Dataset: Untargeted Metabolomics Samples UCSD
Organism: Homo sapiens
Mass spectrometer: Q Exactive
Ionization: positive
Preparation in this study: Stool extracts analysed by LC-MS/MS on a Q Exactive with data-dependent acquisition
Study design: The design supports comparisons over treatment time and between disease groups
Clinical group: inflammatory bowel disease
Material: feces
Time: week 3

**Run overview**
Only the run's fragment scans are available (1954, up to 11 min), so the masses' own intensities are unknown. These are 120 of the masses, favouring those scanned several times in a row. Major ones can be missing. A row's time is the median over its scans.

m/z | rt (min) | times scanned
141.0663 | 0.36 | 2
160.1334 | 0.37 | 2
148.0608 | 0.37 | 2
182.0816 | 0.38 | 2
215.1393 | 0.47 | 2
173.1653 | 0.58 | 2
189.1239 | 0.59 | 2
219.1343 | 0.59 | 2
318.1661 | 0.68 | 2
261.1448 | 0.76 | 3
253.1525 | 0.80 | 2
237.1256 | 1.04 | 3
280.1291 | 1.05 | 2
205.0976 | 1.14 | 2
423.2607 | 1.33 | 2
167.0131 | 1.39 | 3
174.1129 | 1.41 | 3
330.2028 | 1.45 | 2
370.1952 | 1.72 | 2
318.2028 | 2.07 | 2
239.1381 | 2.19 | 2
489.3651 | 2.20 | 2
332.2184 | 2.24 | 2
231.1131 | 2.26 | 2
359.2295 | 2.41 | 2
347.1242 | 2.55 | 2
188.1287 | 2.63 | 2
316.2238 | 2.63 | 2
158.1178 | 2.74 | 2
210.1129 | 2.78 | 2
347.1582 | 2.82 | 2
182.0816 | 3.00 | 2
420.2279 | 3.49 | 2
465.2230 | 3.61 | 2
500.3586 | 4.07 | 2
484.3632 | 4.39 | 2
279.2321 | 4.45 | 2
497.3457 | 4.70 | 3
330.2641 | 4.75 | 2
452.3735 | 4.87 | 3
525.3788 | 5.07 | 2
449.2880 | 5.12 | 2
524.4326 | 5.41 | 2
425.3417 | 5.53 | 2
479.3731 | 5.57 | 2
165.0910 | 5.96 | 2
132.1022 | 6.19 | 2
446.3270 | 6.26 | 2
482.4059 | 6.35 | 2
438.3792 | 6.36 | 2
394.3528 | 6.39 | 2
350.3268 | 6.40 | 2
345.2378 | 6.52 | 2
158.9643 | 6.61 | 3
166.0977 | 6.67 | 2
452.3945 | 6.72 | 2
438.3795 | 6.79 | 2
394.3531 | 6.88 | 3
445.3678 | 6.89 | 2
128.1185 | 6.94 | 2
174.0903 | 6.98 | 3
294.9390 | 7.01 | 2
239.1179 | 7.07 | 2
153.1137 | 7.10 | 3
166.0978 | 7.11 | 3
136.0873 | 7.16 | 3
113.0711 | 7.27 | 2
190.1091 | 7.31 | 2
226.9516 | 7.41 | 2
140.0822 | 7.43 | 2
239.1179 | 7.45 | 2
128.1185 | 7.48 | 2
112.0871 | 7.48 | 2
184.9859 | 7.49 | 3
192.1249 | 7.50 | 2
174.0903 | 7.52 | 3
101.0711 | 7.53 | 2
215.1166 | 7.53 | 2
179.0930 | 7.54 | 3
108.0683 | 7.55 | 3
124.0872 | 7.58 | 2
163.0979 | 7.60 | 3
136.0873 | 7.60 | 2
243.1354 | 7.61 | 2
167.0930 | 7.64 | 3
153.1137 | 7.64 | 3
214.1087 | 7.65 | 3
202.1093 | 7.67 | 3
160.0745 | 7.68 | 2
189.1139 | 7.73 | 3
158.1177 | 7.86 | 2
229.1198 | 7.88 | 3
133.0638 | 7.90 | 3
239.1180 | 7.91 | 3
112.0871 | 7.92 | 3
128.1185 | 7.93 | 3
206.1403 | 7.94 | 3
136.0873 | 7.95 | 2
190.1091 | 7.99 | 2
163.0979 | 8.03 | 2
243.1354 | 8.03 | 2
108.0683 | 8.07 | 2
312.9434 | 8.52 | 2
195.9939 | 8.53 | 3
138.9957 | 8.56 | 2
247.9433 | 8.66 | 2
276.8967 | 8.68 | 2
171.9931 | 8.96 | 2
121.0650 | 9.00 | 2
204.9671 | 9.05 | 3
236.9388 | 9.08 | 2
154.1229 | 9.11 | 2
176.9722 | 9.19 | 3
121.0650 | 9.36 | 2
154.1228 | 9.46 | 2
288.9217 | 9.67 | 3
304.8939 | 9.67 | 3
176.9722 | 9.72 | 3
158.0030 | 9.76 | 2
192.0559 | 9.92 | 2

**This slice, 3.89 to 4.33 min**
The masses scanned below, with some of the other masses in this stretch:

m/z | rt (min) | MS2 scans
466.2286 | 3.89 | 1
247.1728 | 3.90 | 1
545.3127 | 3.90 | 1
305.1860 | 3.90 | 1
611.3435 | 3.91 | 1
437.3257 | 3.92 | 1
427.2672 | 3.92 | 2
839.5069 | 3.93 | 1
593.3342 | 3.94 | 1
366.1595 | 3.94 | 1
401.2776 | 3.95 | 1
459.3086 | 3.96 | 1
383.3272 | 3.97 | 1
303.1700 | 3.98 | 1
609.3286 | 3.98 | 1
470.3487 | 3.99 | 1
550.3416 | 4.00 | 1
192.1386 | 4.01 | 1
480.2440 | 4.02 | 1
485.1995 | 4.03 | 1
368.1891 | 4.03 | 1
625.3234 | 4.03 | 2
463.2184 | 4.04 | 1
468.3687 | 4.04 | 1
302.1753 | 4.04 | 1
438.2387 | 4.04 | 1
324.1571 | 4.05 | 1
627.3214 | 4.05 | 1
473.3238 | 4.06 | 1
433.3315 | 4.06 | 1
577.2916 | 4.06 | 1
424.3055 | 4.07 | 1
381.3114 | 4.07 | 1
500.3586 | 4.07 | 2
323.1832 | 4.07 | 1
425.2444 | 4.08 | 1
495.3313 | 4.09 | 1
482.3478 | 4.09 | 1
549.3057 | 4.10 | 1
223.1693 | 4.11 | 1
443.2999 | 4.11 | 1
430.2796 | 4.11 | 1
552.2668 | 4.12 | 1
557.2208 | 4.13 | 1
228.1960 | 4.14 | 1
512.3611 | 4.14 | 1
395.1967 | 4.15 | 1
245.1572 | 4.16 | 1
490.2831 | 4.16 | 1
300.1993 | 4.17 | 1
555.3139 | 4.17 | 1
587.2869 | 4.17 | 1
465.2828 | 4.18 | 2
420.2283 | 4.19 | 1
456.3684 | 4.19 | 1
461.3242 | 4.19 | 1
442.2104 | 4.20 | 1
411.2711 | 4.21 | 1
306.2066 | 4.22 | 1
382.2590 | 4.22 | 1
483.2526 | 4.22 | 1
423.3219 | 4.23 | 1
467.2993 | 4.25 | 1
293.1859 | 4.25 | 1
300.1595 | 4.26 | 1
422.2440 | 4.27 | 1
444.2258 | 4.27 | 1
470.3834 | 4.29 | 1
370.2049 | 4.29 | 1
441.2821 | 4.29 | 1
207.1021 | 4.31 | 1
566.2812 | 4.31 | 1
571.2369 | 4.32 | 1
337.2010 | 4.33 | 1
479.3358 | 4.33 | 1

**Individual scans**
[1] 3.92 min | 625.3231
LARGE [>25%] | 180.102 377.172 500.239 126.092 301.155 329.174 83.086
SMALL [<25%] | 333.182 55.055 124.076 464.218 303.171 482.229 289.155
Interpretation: Tentative composition C33H45N4O8+. This ion alone may not settle the call. Confidence 0.71.
Peaks:
  m/z 500.239 C26H34N3O7+
  m/z 482.229 C26H32N3O6+
  m/z 464.218 C26H30N3O5+
  m/z 377.172 C19H25N2O6+
  m/z 333.182 C18H25N2O4+
  m/z 303.171 C17H23N2O3+
  m/z 301.155 C17H21N2O3+
  m/z 289.155 C16H21N2O3+
  m/z 180.102 C10H14NO2+
  m/z 126.092 C7H12NO+
  m/z 124.076 C7H10NO+
  m/z 83.086 C6H11+
  m/z 55.055 C4H7+

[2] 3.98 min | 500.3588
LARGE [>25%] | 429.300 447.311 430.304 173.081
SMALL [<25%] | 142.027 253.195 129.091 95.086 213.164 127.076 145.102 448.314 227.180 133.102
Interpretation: Likely formula C27H46O7 ([M+NH4]+, ion C27H50NO7+). Confidence 0.95. Class: Steroids and steroid derivatives.
Peaks:
  m/z 447.311 C27H43O5+ (2 H2O + NH3 lost)
  m/z 429.300 C27H41O4+
  m/z 253.195 C19H25+
  m/z 227.180 C17H23+
  m/z 213.164 C16H21+
  m/z 173.081 C8H13O4+
  m/z 145.102 C11H13+
  m/z 142.027 C6H6O4+•
  m/z 133.102 C10H13+
  m/z 129.091 C7H13O2+
  m/z 127.076 C7H11O2+
  m/z 95.086 C7H11+

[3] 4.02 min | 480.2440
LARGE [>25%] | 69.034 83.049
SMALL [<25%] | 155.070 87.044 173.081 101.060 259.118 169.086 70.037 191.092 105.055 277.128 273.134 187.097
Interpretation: Likely formula C21H34O11 ([M+NH4]+, ion C21H38NO11+). Confidence 1.00. Class: Carboxylic acids and derivatives.
Peaks:
  m/z 259.118 C12H19O6+
  m/z 191.092 C8H15O5+
  m/z 173.081 C8H13O4+
  m/z 169.086 C9H13O3+
  m/z 155.070 C8H11O3+
  m/z 101.060 C5H9O2+
  m/z 87.044 C4H7O2+
  m/z 83.049 C5H7O+
  m/z 69.034 C4H5O+

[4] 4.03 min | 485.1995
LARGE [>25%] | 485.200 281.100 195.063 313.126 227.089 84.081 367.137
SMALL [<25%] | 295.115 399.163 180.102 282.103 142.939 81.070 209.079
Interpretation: Elutes with scan 3, and the two masses fit one molecule, C21H34O11, as [M+NH4]+ there and [M+Na]+ here. Without that clue: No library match. Formula: undetermined. By mass alone: 84.081 C5H10N+, 81.070 C6H9+.

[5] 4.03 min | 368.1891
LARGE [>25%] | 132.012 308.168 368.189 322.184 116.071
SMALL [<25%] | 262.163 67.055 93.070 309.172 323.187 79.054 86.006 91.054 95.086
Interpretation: Likely formula C19H29NO4S ([M+H]+, ion C19H30NO4S+). Confidence 0.91.
Peaks:
  m/z 368.189 C19H30NO4S+ (precursor)
  m/z 322.184 C18H28NO2S+ (CH2O2 lost)
  m/z 308.168 C17H26NO2S+ (C2H4O2 lost)
  m/z 262.163 C16H24NS+
  m/z 132.012 C4H6NO2S+
  m/z 116.071 C5H10NO2+
  m/z 95.086 C7H11+
  m/z 93.070 C7H9+
  m/z 91.054 C7H7+
  m/z 86.006 C3H4NS+
  m/z 79.054 C6H7+
  m/z 67.055 C5H7+

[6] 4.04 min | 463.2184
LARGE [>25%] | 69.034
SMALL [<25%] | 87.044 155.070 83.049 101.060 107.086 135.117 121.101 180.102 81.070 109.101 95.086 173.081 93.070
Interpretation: Comes out with scan 3, and the two masses fit one molecule, C21H34O11, as [M+NH4]+ there and [M+H]+ here. So this ion is probably C21H35O11+.
Peaks:
  m/z 173.081 C8H13O4+
  m/z 155.070 C8H11O3+
  m/z 135.117 C10H15+
  m/z 121.101 C9H13+
  m/z 109.101 C8H13+
  m/z 107.086 C8H11+
  m/z 101.060 C5H9O2+
  m/z 95.086 C7H11+
  m/z 93.070 C7H9+
  m/z 87.044 C4H7O2+
  m/z 83.049 C5H7O+
  m/z 81.070 C6H9+
  m/z 69.034 C4H5O+

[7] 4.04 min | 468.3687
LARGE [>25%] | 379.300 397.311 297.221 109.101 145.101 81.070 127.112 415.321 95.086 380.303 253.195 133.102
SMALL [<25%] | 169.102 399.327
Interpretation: Likely formula C27H46O5 ([M+NH4]+, ion C27H50NO5+). Confidence 0.91. Class: Steroids and steroid derivatives.
Peaks:
  m/z 415.321 C27H43O3+ (2 H2O + NH3 lost)
  m/z 397.311 C27H41O2+
  m/z 379.300 C27H39O+
  m/z 253.195 C19H25+
  m/z 169.102 C13H13+
  m/z 145.101 C11H13+
  m/z 133.102 C10H13+
  m/z 127.112 C8H15O+
  m/z 109.101 C8H13+
  m/z 95.086 C7H11+
  m/z 81.070 C6H9+

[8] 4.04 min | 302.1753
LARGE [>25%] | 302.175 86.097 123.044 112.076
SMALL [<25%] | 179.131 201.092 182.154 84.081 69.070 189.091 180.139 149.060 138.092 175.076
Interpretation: Composition C18H24NO3+; not identified further. Confidence 1.00.
Peaks:
  m/z 302.175 C18H24NO3+ (precursor)
  m/z 201.092 C13H13O2+
  m/z 189.091 C12H13O2+
  m/z 182.154 C11H20NO+
  m/z 180.139 C11H18NO+
  m/z 179.131 C11H17NO+•
  m/z 175.076 C11H11O2+
  m/z 149.060 C9H9O2+
  m/z 138.092 C8H12NO+
  m/z 123.044 C7H7O2+
  m/z 112.076 C6H10NO+
  m/z 86.097 C5H12N+
  m/z 84.081 C5H10N+
  m/z 69.070 C5H9+

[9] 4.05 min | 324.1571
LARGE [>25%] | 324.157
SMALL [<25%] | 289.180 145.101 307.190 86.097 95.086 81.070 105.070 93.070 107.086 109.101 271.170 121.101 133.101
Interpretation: Likely formula C18H23NO3 ([M+Na]+, ion C18H23NNaO3+). This ion alone may not settle the call. Confidence 0.76.
Peaks:
  m/z 324.157 C18H23NNaO3+ (precursor)
  m/z 271.170 C18H23O2+ (NNaO lost)
  m/z 145.101 C11H13+
  m/z 133.101 C10H13+
  m/z 121.101 C9H13+
  m/z 109.101 C8H13+
  m/z 107.086 C8H11+
  m/z 105.070 C8H9+
  m/z 95.086 C7H11+
  m/z 93.070 C7H9+
  m/z 86.097 C5H12N+
  m/z 81.070 C6H9+

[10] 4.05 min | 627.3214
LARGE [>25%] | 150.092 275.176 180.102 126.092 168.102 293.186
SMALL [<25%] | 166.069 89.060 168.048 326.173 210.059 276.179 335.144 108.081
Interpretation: Likely formula C33H46N4O6S ([M+H]+, ion C33H47N4O6S+). Confidence 0.77.
Peaks:
  m/z 293.186 C16H25N2O3+
  m/z 275.176 C16H23N2O2+
  m/z 210.059 C10H12NO2S+
  m/z 180.102 C10H14NO2+
  m/z 168.102 C9H14NO2+
  m/z 168.048 C8H10NOS+
  m/z 166.069 C9H12NS+
  m/z 150.092 C9H12NO+
  m/z 126.092 C7H12NO+
  m/z 108.081 C7H10N+

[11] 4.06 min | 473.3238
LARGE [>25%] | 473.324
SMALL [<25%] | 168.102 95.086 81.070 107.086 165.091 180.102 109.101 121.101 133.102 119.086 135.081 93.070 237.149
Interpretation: Appears at about the same time as scan 7, and together they fit one molecule, C27H46O5, as [M+NH4]+ there and [M+Na]+ here. That would make the ion C27H46NaO5+.
Peaks:
  m/z 473.324 C27H46NaO5+ (precursor)
  m/z 237.149 C14H21O3+
  m/z 165.091 C10H13O2+
  m/z 135.081 C9H11O+
  m/z 133.102 C10H13+
  m/z 121.101 C9H13+
  m/z 119.086 C9H11+
  m/z 109.101 C8H13+
  m/z 107.086 C8H11+
  m/z 95.086 C7H11+
  m/z 93.070 C7H9+
  m/z 81.070 C6H9+

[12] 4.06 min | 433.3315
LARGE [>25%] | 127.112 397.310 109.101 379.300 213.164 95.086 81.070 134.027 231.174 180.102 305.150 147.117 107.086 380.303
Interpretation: Composition C27H45O4+; not identified further. Confidence 1.00. Class: Steroids and steroid derivatives.
Peaks:
  m/z 397.310 C27H41O2+ (2 H2O lost)
  m/z 379.300 C27H39O+ (3 H2O lost)
  m/z 231.174 C16H23O+
  m/z 213.164 C16H21+
  m/z 147.117 C11H15+
  m/z 127.112 C8H15O+
  m/z 109.101 C8H13+
  m/z 107.086 C8H11+
  m/z 95.086 C7H11+
  m/z 81.070 C6H9+

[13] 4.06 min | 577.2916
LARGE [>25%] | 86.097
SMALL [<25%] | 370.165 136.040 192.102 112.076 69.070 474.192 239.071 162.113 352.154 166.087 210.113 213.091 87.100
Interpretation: Likely formula C33H40N2O7 ([M+H]+, ion C33H41N2O7+). Confidence 0.74.
Peaks:
  m/z 474.192 C28H28NO6+
  m/z 370.165 C21H24NO5+
  m/z 352.154 C21H22NO4+
  m/z 239.071 C15H11O3+
  m/z 213.091 C14H13O2+
  m/z 210.113 C11H16NO3+
  m/z 192.102 C11H14NO2+
  m/z 166.087 C9H12NO2+
  m/z 162.113 C7H16NO3+
  m/z 136.040 C7H6NO2+
  m/z 112.076 C6H10NO+
  m/z 86.097 C5H12N+
  m/z 69.070 C5H9+

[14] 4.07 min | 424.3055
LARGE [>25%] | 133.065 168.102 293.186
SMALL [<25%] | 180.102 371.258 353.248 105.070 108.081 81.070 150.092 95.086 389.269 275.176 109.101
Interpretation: Tentative composition C24H42NO5+. Confidence 0.86.
Peaks:
  m/z 389.269 C24H37O4+ (H2O + NH3 lost)
  m/z 371.258 C24H35O3+ (2 H2O + NH3 lost)
  m/z 353.248 C24H33O2+
  m/z 180.102 C10H14NO2+
  m/z 168.102 C9H14NO2+
  m/z 150.092 C9H12NO+
  m/z 133.065 C9H9O+
  m/z 109.101 C8H13+
  m/z 105.070 C8H9+
  m/z 95.086 C7H11+
  m/z 81.070 C6H9+

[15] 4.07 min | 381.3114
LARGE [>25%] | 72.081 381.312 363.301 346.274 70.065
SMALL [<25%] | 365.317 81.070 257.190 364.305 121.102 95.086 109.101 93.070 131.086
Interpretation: Composition C22H41N2O3+; not identified further. Confidence 0.92.
Peaks:
  m/z 381.312 C22H41N2O3+ (precursor)
  m/z 363.301 C22H39N2O2+ (H2O lost)
  m/z 346.274 C22H36NO2+ (H2O + NH3 lost)
  m/z 131.086 C10H11+
  m/z 121.102 C9H13+
  m/z 109.101 C8H13+
  m/z 95.086 C7H11+
  m/z 93.070 C7H9+
  m/z 81.070 C6H9+
  m/z 72.081 C4H10N+
  m/z 70.065 C4H8N+

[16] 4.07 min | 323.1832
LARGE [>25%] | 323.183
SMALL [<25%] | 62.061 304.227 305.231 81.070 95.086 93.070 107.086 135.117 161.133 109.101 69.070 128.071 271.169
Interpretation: Likely formula C16H28O5 ([M+Na]+, ion C16H28NaO5+). This ion alone may not settle the call. Confidence 0.91.
Peaks:
  m/z 323.183 C16H28NaO5+ (precursor)
  m/z 161.133 C12H17+
  m/z 135.117 C10H15+
  m/z 109.101 C8H13+
  m/z 107.086 C8H11+
  m/z 95.086 C7H11+
  m/z 93.070 C7H9+
  m/z 81.070 C6H9+
  m/z 69.070 C5H9+

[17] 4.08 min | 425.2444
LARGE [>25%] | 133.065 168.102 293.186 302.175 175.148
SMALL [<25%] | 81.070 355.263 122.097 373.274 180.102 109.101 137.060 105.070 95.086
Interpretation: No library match. Formula candidates: C25H33N2O4+ 0.17. By mass alone: 137.060 C8H9O2+, 122.097 C8H12N+, 109.101 C8H13+, 105.070 C8H9+, 95.086 C7H11+, 81.070 C6H9+.

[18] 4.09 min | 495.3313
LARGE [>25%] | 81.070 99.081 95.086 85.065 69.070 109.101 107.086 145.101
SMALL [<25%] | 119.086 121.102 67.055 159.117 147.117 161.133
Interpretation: Composition C28H47O7+; not identified further. Confidence 0.99.
Peaks:
  m/z 161.133 C12H17+
  m/z 159.117 C12H15+
  m/z 147.117 C11H15+
  m/z 145.101 C11H13+
  m/z 121.102 C9H13+
  m/z 119.086 C9H11+
  m/z 109.101 C8H13+
  m/z 107.086 C8H11+
  m/z 99.081 C6H11O+
  m/z 95.086 C7H11+
  m/z 85.065 C5H9O+
  m/z 81.070 C6H9+
  m/z 69.070 C5H9+
  m/z 67.055 C5H7+
Candidates for C28H46O7 [M+H]+, with the chance of each:
  Pladienolide A, CCC(O)C(C)C1OC1CC(C)C=CC=C(C)C1OC(=O)CC(O)CCC(C)(O)C(O)C=CC1C 0.10
  CCC(O)C(C)C1OC1CC(C)C=CC=CC1OC(=O)C(C)C(O)CCC(C)(O)C(O)C=CC1C 0.07
  CCC(O)C(C)C1OC1CC(C)(O)C=CC=C(C)C1OC(=O)CC(O)CCC(C)(O)CC=CC1C 0.04
  CCC(O)C(C)C1OC1CC(C)C=CC=C(C)C1OC(=O)CC(O)CCC(C)(O)CCC(=O)C1C 0.03
  other 0.76

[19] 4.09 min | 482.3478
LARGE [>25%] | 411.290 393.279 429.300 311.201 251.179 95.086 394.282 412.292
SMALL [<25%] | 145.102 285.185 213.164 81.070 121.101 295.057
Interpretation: Likely formula C27H44O6 ([M+NH4]+, ion C27H48NO6+). Confidence 0.95. Class: Steroids and steroid derivatives.
Peaks:
  m/z 429.300 C27H41O4+ (2 H2O + NH3 lost)
  m/z 411.290 C27H39O3+
  m/z 393.279 C27H37O2+
  m/z 251.179 C19H23+
  m/z 213.164 C16H21+
  m/z 145.102 C11H13+
  m/z 121.101 C9H13+
  m/z 95.086 C7H11+
  m/z 81.070 C6H9+

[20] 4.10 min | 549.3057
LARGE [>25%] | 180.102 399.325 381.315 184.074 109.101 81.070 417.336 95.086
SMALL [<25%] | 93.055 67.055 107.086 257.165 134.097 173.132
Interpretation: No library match. Formula: undetermined. By mass alone: 173.132 C13H17+, 134.097 C9H12N+, 109.101 C8H13+, 107.086 C8H11+, 95.086 C7H11+, 93.055 C3H9O3+, 81.070 C6H9+, 67.055 C5H7+.

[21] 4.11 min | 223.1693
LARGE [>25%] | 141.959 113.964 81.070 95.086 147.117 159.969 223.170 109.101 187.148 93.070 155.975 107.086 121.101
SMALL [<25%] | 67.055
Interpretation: Composition C14H23O2+; not identified further. Confidence 1.00.
Peaks:
  m/z 223.170 C14H23O2+ (precursor)
  m/z 187.148 C14H19+ (2 H2O lost)
  m/z 147.117 C11H15+ (C3H8O2 lost)
  m/z 121.101 C9H13+
  m/z 109.101 C8H13+
  m/z 107.086 C8H11+
  m/z 95.086 C7H11+
  m/z 93.070 C7H9+
  m/z 81.070 C6H9+
  m/z 67.055 C5H7+

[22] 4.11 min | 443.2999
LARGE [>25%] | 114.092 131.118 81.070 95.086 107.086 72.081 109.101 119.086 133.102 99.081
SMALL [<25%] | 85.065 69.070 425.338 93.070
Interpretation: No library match. Formula: undetermined. By mass alone: 133.102 C10H13+, 131.118 C6H15N2O+, 119.086 C9H11+, 114.092 C6H12NO+, 109.101 C8H13+, 107.086 C8H11+, 99.081 C6H11O+, 95.086 C7H11+, 93.070 C7H9+, 85.065 C5H9O+, 81.070 C6H9+, 72.081 C4H10N+, 69.070 C5H9+.

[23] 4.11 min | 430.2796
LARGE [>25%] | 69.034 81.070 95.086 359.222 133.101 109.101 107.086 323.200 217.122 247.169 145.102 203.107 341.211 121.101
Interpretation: Likely formula C22H36O7 ([M+NH4]+, ion C22H40NO7+). Confidence 0.90.
Peaks:
  m/z 359.222 C22H31O4+
  m/z 341.211 C22H29O3+
  m/z 217.122 C14H17O2+
  m/z 203.107 C13H15O2+
  m/z 145.102 C11H13+
  m/z 133.101 C10H13+
  m/z 121.101 C9H13+
  m/z 109.101 C8H13+
  m/z 107.086 C8H11+
  m/z 95.086 C7H11+
  m/z 81.070 C6H9+
  m/z 69.034 C4H5O+

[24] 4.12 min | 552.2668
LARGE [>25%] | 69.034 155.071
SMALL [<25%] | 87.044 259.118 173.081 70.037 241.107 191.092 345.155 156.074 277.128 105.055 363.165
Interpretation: [M+NH4]+ of C24H38O13, probably CC(O)CC(=O)OC(C)CC(=O)OC(C)CC(=O)OC(C)CC(=O)OC(C)CC(=O)OC(C)CC(=O)O. Confidence 0.79. Class: Carboxylic acids and derivatives.
Peaks:
  m/z 259.118 C12H19O6+
  m/z 173.081 C8H13O4+
  m/z 155.071 C8H11O3+
  m/z 87.044 C4H7O2+
  m/z 69.034 C4H5O+
Candidates for C24H38O13 [M+NH4]+, with the chance of each:
  CC(O)CC(=O)OC(C)CC(=O)OC(C)CC(=O)OC(C)CC(=O)OC(C)CC(=O)OC(C)CC(=O)O 0.79
  other 0.21

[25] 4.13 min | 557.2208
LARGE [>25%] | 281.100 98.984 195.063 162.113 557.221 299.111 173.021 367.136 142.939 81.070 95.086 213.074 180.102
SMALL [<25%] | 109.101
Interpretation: Appears at about the same time as scan 24, and together they fit one molecule, C24H38O13, as [M+NH4]+ there and [M+Na]+ here. [M+Na]+ of C24H38O13, probably CC(O)CC(=O)OC(C)CC(=O)OC(C)CC(=O)OC(C)CC(=O)OC(C)CC(=O)OC(C)CC(=O)O. Confidence 0.73. Class: Carboxylic acids and derivatives. This ion alone may not settle the call.
Peaks:
  m/z 557.221 C24H38NaO13+ (precursor)
  m/z 367.136 C16H24NaO8+
  m/z 299.111 C12H20NaO7+
  m/z 281.100 C12H18NaO6+
  m/z 213.074 C8H14NaO5+
  m/z 195.063 C8H12NaO4+
  m/z 173.021 C8H6NaO3+
  m/z 109.101 C8H13+
  m/z 95.086 C7H11+
  m/z 81.070 C6H9+

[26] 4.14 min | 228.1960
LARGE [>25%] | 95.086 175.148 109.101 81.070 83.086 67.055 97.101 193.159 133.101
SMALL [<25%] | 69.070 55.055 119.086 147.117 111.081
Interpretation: Composition C13H26NO2+; not identified further. Confidence 1.00. Class: Fatty Acyls.
Peaks:
  m/z 193.159 C13H21O+ (H2O + NH3 lost)
  m/z 175.148 C13H19+ (2 H2O + NH3 lost)
  m/z 147.117 C11H15+
  m/z 133.101 C10H13+
  m/z 119.086 C9H11+
  m/z 111.081 C7H11O+
  m/z 109.101 C8H13+
  m/z 97.101 C7H13+
  m/z 95.086 C7H11+
  m/z 83.086 C6H11+
  m/z 81.070 C6H9+
  m/z 69.070 C5H9+
  m/z 67.055 C5H7+
  m/z 55.055 C4H7+

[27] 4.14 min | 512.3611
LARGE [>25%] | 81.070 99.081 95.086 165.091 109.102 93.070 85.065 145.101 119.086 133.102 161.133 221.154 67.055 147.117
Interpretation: Likely formula C28H46O7 ([M+NH4]+, ion C28H50NO7+). Confidence 0.90.
Peaks:
  m/z 221.154 C14H21O2+
  m/z 165.091 C10H13O2+
  m/z 161.133 C12H17+
  m/z 147.117 C11H15+
  m/z 145.101 C11H13+
  m/z 133.102 C10H13+
  m/z 119.086 C9H11+
  m/z 109.102 C8H13+
  m/z 99.081 C6H11O+
  m/z 95.086 C7H11+
  m/z 93.070 C7H9+
  m/z 85.065 C5H9O+
  m/z 81.070 C6H9+
  m/z 67.055 C5H7+
Candidates for C28H46O7 [M+NH4]+, with the chance of each:
  Pladienolide A, CCC(O)C(C)C1OC1CC(C)C=CC=C(C)C1OC(=O)CC(O)CCC(C)(O)C(O)C=CC1C 0.11
  CCC(O)C(C)C1OC1CC(C)C=CC=CC1OC(=O)C(C)C(O)CCC(C)(O)C(O)C=CC1C 0.11
  CC=CCCC(O)C1CCC(C(O)CCCCCC(=O)CCCCC2CC(CC(C)=O)C(=O)O2)O1 0.05
  other 0.73

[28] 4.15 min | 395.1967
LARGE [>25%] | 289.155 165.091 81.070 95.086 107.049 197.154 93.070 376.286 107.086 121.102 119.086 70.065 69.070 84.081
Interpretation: Likely formula C23H26N2O4 ([M+H]+, ion C23H27N2O4+). This scan alone may not settle the call. Confidence 0.90.
Peaks:
  m/z 289.155 C16H21N2O3+
  m/z 197.154 C12H21O2+
  m/z 165.091 C10H13O2+
  m/z 121.102 C9H13+
  m/z 119.086 C9H11+
  m/z 107.086 C8H11+
  m/z 107.049 C7H7O+
  m/z 95.086 C7H11+
  m/z 93.070 C7H9+
  m/z 84.081 C5H10N+
  m/z 81.070 C6H9+
  m/z 70.065 C4H8N+
  m/z 69.070 C5H9+

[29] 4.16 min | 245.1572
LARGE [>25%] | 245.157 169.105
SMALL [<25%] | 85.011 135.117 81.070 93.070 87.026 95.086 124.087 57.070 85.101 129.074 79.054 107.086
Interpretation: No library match. Formula candidates: C13H25O2S+ 0.83. Under C13H25O2S+: fragments: 169.105 C10H17S+, 135.117 C10H15+, 129.074 C7H13S+, 107.086 C8H11+, 95.086 C7H11+, 93.070 C7H9+, 87.026 C4H7S+, 85.101 C6H13+, 85.011 C4H5S+, 81.070 C6H9+, 79.054 C6H7+, 57.070 C4H9+.

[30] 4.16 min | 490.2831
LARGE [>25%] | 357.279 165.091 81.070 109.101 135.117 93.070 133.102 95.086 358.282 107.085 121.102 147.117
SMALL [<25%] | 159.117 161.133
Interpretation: Tentative composition C24H44NO7S+. Confidence 0.77.
Peaks:
  m/z 165.091 C10H13O2+
  m/z 161.133 C12H17+
  m/z 159.117 C12H15+
  m/z 147.117 C11H15+
  m/z 135.117 C10H15+
  m/z 133.102 C10H13+
  m/z 121.102 C9H13+
  m/z 109.101 C8H13+
  m/z 107.085 C8H11+
  m/z 95.086 C7H11+
  m/z 93.070 C7H9+
  m/z 81.070 C6H9+

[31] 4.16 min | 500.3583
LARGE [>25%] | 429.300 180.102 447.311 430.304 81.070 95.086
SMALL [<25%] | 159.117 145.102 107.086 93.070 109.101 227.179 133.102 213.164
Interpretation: Composition C27H50NO7+; not identified further. Confidence 0.99. Class: Steroids and steroid derivatives.
Peaks:
  m/z 447.311 C27H43O5+ (2 H2O + NH3 lost)
  m/z 429.300 C27H41O4+
  m/z 227.179 C17H23+
  m/z 213.164 C16H21+
  m/z 180.102 C10H14NO2+
  m/z 159.117 C12H15+
  m/z 145.102 C11H13+
  m/z 133.102 C10H13+
  m/z 109.101 C8H13+
  m/z 107.086 C8H11+
  m/z 95.086 C7H11+
  m/z 93.070 C7H9+
  m/z 81.070 C6H9+

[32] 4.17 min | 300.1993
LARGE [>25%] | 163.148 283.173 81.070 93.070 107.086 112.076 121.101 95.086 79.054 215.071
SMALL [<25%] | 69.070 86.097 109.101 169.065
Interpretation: Composition C16H30NO2S+; not identified further. Confidence 0.93.
Peaks:
  m/z 283.173 C16H27O2S+ (NH3 lost)
  m/z 163.148 C12H19+
  m/z 121.101 C9H13+
  m/z 112.076 C6H10NO+
  m/z 109.101 C8H13+
  m/z 107.086 C8H11+
  m/z 95.086 C7H11+
  m/z 93.070 C7H9+
  m/z 86.097 C5H12N+
  m/z 81.070 C6H9+
  m/z 79.054 C6H7+
  m/z 69.070 C5H9+

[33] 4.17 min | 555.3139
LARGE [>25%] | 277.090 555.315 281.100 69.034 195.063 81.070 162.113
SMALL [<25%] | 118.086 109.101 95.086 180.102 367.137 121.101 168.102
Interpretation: Likely formula C27H48O10 ([M+Na]+, ion C27H48NaO10+). This scan alone may not settle the call. Confidence 0.75.
Peaks:
  m/z 555.315 C27H48NaO10+ (precursor)
  m/z 367.137 C16H24NaO8+
  m/z 281.100 C12H18NaO6+
  m/z 277.090 C9H18NaO8+
  m/z 195.063 C8H12NaO4+
  m/z 121.101 C9H13+
  m/z 109.101 C8H13+
  m/z 95.086 C7H11+
  m/z 81.070 C6H9+
  m/z 69.034 C4H5O+

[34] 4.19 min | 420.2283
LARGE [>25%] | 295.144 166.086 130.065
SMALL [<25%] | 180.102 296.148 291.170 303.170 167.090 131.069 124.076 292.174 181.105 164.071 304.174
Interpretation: Tentative composition C25H30N3O3+. Confidence 0.61.
Peaks:
  m/z 303.170 C17H23N2O3+
  m/z 295.144 C18H19N2O2+
  m/z 291.170 C16H23N2O3+
  m/z 180.102 C10H14NO2+
  m/z 166.086 C9H12NO2+
  m/z 130.065 C9H8N+

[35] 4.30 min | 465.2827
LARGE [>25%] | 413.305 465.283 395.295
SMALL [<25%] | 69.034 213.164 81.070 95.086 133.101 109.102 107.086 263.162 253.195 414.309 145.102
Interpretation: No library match. Formula: undetermined. By mass alone: 145.102 C11H13+, 133.101 C10H13+, 109.102 C8H13+, 107.086 C8H11+, 95.086 C7H11+, 81.070 C6H9+, 69.034 C4H5O+.

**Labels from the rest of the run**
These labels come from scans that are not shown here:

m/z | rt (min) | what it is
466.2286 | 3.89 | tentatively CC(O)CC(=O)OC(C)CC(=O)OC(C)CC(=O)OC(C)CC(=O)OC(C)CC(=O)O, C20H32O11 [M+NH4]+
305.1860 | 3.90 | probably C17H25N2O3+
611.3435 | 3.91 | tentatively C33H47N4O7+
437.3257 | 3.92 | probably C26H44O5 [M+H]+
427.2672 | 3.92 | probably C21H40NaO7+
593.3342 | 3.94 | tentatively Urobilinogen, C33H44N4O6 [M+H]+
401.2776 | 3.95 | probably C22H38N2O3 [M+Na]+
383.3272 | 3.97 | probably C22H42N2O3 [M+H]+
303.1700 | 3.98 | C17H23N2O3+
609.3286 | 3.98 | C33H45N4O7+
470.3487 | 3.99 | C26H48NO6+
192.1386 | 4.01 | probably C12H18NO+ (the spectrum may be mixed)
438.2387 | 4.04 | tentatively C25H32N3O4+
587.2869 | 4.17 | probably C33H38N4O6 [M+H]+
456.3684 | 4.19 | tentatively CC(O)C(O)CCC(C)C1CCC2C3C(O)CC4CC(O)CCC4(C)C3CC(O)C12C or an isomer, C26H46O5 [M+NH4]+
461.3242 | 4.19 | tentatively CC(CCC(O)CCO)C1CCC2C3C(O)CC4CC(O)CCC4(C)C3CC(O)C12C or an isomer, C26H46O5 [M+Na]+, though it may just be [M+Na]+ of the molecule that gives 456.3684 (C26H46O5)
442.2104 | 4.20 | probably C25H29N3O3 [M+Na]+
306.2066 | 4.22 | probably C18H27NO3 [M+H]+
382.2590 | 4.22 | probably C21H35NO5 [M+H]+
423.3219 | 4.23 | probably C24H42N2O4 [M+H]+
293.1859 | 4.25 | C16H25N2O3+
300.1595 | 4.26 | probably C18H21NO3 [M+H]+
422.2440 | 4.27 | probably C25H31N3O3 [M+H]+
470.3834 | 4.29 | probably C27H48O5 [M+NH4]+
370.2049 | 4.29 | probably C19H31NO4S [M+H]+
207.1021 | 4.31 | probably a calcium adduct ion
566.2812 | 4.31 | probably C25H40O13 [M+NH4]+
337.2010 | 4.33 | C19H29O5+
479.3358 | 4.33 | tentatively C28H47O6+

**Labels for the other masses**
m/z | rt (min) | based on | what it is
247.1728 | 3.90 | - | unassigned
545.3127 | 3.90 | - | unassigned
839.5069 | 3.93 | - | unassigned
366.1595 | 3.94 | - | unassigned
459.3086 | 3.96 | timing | probably [M+Na]+ of the molecule that gives 437.3257 (C26H44O5)
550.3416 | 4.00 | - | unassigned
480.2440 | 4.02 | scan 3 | probably C21H34O11 [M+NH4]+
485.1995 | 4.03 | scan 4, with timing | probably [M+Na]+ of the molecule that gives 480.2440 (C21H34O11)
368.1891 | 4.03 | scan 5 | probably C19H29NO4S [M+H]+
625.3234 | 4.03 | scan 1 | tentatively C33H45N4O8+
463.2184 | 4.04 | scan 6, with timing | probably [M+H]+ of the molecule that gives 480.2440 (C21H34O11)
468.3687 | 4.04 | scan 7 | probably C27H46O5 [M+NH4]+
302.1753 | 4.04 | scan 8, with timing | probably [M+H]+ of the molecule that gives 324.1571 (C18H23NO3)
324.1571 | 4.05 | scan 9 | probably C18H23NO3 [M+Na]+
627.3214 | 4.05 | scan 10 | probably C33H46N4O6S [M+H]+
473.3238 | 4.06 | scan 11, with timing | probably [M+Na]+ of the molecule that gives 468.3687 (C27H46O5)
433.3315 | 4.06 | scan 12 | C27H45O4+
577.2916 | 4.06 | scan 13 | probably C33H40N2O7 [M+H]+
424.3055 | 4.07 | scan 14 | tentatively C24H42NO5+
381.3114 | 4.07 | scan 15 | C22H41N2O3+
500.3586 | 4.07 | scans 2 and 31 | probably C27H46O7 [M+NH4]+
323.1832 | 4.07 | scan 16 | probably C16H28O5 [M+Na]+
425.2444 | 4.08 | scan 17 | unassigned
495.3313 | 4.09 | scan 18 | C28H47O7+
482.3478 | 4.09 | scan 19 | probably C27H44O6 [M+NH4]+
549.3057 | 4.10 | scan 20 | unassigned
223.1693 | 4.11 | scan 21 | C14H23O2+
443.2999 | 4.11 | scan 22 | unassigned
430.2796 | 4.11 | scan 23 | probably C22H36O7 [M+NH4]+
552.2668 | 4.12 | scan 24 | likely CC(O)CC(=O)OC(C)CC(=O)OC(C)CC(=O)OC(C)CC(=O)OC(C)CC(=O)OC(C)CC(=O)O, C24H38O13 [M+NH4]+, usually a lab contaminant
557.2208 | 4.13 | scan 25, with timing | probably [M+Na]+ of the molecule that gives 552.2668 (C24H38O13), usually a lab contaminant
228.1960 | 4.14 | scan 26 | C13H26NO2+
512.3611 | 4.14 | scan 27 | probably C28H46O7 [M+NH4]+
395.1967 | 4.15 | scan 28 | probably C23H26N2O4 [M+H]+
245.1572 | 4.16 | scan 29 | unassigned
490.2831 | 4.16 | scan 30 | tentatively C24H44NO7S+
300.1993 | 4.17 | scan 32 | C16H30NO2S+
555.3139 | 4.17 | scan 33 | probably C27H48O10 [M+Na]+
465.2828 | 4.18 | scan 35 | unassigned
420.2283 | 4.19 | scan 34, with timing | probably [M+H]+ of the molecule that gives 442.2104 (C25H29N3O3)
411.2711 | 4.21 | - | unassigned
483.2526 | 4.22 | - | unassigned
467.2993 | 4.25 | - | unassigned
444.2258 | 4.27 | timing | probably [M+Na]+ of the molecule that gives 422.2440 (C25H31N3O3)
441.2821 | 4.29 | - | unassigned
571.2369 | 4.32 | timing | probably [M+Na]+ of the molecule that gives 566.2812 (C25H40O13)

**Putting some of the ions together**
- At 3.92 min, 2 masses probably come from one molecule, C26H44O5: 437.3257 [M+H]+ and 459.3086 [M+Na]+.
- At 4.02 min, 3 masses probably come from one molecule, C21H34O11: 480.2440 [M+NH4]+, 463.2184 [M+H]+ and 485.1995 [M+Na]+.
- At 4.04 min, 2 masses probably come from one molecule, C27H46O5: 468.3687 [M+NH4]+ and 473.3238 [M+Na]+.
- At 4.05 min, 2 masses probably come from one molecule, C18H23NO3: 324.1571 [M+Na]+ and 302.1753 [M+H]+.
- At 4.12 min, 2 masses probably come from one molecule, likely CC(O)CC(=O)OC(C)CC(=O)OC(C)CC(=O)OC(C)CC(=O)OC(C)CC(=O)OC(C)CC(=O)O (C24H38O13), usually a lab contaminant: 552.2668 [M+NH4]+ and 557.2208 [M+Na]+.
- At 4.20 min, 2 masses probably come from one molecule, C25H29N3O3: 442.2104 [M+Na]+ and 420.2283 [M+H]+.
- At 4.27 min, 2 masses probably come from one molecule, C25H31N3O3: 422.2440 [M+H]+ and 444.2258 [M+Na]+.
- At 4.31 min, 2 masses probably come from one molecule, C25H40O13: 566.2812 [M+NH4]+ and 571.2369 [M+Na]+.